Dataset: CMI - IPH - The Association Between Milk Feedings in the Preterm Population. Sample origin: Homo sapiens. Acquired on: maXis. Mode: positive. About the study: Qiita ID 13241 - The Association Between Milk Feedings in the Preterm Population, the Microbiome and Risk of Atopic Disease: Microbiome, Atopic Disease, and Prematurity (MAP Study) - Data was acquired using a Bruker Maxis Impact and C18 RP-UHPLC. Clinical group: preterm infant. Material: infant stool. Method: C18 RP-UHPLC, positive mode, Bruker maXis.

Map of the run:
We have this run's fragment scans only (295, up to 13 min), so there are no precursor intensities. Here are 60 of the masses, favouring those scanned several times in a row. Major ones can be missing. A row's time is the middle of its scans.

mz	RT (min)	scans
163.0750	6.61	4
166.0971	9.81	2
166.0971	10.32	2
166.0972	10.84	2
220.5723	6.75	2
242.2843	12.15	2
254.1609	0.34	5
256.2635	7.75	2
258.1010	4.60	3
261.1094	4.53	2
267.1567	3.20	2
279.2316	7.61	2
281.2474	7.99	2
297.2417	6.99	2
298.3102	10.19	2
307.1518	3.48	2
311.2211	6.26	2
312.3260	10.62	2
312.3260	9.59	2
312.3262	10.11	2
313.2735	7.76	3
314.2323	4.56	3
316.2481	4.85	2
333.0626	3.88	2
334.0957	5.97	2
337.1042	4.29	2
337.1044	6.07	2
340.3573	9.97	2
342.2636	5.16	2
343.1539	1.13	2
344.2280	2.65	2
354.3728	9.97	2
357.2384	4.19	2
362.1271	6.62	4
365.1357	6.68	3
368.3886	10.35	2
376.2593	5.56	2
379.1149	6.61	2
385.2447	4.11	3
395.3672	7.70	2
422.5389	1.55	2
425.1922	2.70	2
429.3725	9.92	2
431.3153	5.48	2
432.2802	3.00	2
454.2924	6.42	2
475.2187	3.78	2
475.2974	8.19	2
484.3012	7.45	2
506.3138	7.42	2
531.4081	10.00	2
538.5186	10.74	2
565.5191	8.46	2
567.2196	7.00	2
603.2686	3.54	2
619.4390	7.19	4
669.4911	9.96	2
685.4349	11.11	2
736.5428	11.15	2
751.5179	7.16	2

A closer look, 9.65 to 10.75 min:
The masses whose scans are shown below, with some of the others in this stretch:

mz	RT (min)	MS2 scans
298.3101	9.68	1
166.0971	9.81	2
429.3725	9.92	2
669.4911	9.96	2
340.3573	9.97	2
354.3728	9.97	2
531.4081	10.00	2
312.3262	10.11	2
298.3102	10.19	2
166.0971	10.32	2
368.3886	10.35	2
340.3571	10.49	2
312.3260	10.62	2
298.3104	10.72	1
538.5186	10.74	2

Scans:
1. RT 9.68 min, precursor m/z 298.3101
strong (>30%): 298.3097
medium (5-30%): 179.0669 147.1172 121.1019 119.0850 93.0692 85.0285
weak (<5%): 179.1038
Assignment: Ion formula probably C19H40NO+.

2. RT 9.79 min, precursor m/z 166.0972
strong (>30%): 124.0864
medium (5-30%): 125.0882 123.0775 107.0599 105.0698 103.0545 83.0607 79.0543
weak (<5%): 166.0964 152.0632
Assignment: Ion formula probably C8H12N3O+. Confidence 0.63.
Assigned peaks: 166.0964 = precursor; 124.0864 = C6H10N3+ (loss of C2H2O); 107.0599 = C6H7N2+ (loss of C2H5NO); 83.0607 = C4H7N2+ (loss of C4H5NO); 79.0543 = C6H7+ (loss of C2H5N3O)

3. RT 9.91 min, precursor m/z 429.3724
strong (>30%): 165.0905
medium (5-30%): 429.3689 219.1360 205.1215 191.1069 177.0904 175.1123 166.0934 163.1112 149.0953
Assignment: Ion C29H49O2+, likely [M+H]+ of C29H48O2; structure open. Confidence 0.72. Class: Prenol lipids.
Assigned peaks: 429.3689 = precursor; 205.1215 = C13H17O2+; 191.1069 = C12H15O2+; 177.0904 = C11H13O2+; 175.1123 = C12H15O+; 165.0905 = C10H13O2+; 163.1112 = C11H15O+; 149.0953 = C10H13O+

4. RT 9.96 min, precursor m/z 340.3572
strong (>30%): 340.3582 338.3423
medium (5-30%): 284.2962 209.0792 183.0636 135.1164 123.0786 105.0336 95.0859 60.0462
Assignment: The ion is C22H46NO+.

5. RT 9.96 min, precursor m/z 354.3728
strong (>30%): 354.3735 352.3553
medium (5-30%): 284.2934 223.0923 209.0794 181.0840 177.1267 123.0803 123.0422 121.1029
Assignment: Ion formula probably C23H48NO+. This scan alone may not settle the call.

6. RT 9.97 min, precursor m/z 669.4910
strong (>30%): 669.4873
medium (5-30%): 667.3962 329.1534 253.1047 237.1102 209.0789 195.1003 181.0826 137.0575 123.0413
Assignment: No formula scored well. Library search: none.

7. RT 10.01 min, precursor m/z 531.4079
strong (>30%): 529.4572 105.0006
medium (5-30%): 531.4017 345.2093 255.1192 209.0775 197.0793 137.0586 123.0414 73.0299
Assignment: Ion C30H59O5S+, likely [M+H]+ of C30H58O5S; structure open. This scan alone may not settle the call. Confidence 0.74.
Assigned peaks: 531.4017 = precursor; 345.2093 = C18H33O4S+; 137.0586 = C8H9O2+; 105.0006 = C3H5O2S+
Chance of each structure for C30H58O5S [M+H]+: Didodecyl 3,3'-sulphinylbispropionate, CCCCCCCCCCCCOC(=O)CC[S+]([O-])CCC(=O)OCCCCCCCCCCCC 19%; CCCCCCCCCCCCOC(=O)CCSCCC(=O)OCCCCCCC(O)CCCCC 3%; something else 78%

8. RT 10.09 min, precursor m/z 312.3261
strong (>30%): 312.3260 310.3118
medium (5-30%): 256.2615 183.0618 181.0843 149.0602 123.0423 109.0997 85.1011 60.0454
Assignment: Ion formula probably C20H42NO+. This scan alone may not settle the call.

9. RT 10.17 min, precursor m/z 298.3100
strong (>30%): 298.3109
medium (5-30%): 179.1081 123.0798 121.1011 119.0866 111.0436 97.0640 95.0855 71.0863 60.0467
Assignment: The ion is C19H40NO+. This scan alone may not settle the call.

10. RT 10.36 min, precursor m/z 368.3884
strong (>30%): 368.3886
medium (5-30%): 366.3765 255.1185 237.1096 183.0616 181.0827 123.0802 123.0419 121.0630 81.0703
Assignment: Ion formula probably C24H50NO+. This spectrum alone may not be enough to confirm it.

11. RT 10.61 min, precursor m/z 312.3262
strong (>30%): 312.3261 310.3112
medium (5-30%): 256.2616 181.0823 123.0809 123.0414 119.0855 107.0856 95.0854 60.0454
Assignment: Ion formula probably C20H42NO+. This scan alone may not settle the call.

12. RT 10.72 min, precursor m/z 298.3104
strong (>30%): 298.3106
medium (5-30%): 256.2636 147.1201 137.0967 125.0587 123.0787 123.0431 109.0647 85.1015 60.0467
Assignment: Ion formula probably C19H40NO+. May be an in-source fragment.

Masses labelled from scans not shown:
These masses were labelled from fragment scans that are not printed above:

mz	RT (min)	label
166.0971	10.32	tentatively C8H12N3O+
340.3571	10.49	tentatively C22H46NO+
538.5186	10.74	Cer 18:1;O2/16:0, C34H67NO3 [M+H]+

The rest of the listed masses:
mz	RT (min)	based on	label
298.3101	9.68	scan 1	tentatively C19H40NO+
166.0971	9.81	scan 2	tentatively C8H12N3O+
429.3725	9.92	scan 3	probably C29H48O2 [M+H]+
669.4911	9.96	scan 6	no label
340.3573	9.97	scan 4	probably C22H46NO+
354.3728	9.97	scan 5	tentatively C23H48NO+
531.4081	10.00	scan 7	probably C30H58O5S [M+H]+
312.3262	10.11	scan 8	tentatively C20H42NO+
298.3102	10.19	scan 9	probably C19H40NO+
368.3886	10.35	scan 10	tentatively C24H50NO+
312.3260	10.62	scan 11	tentatively C20H42NO+
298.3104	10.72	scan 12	tentatively C19H40NO+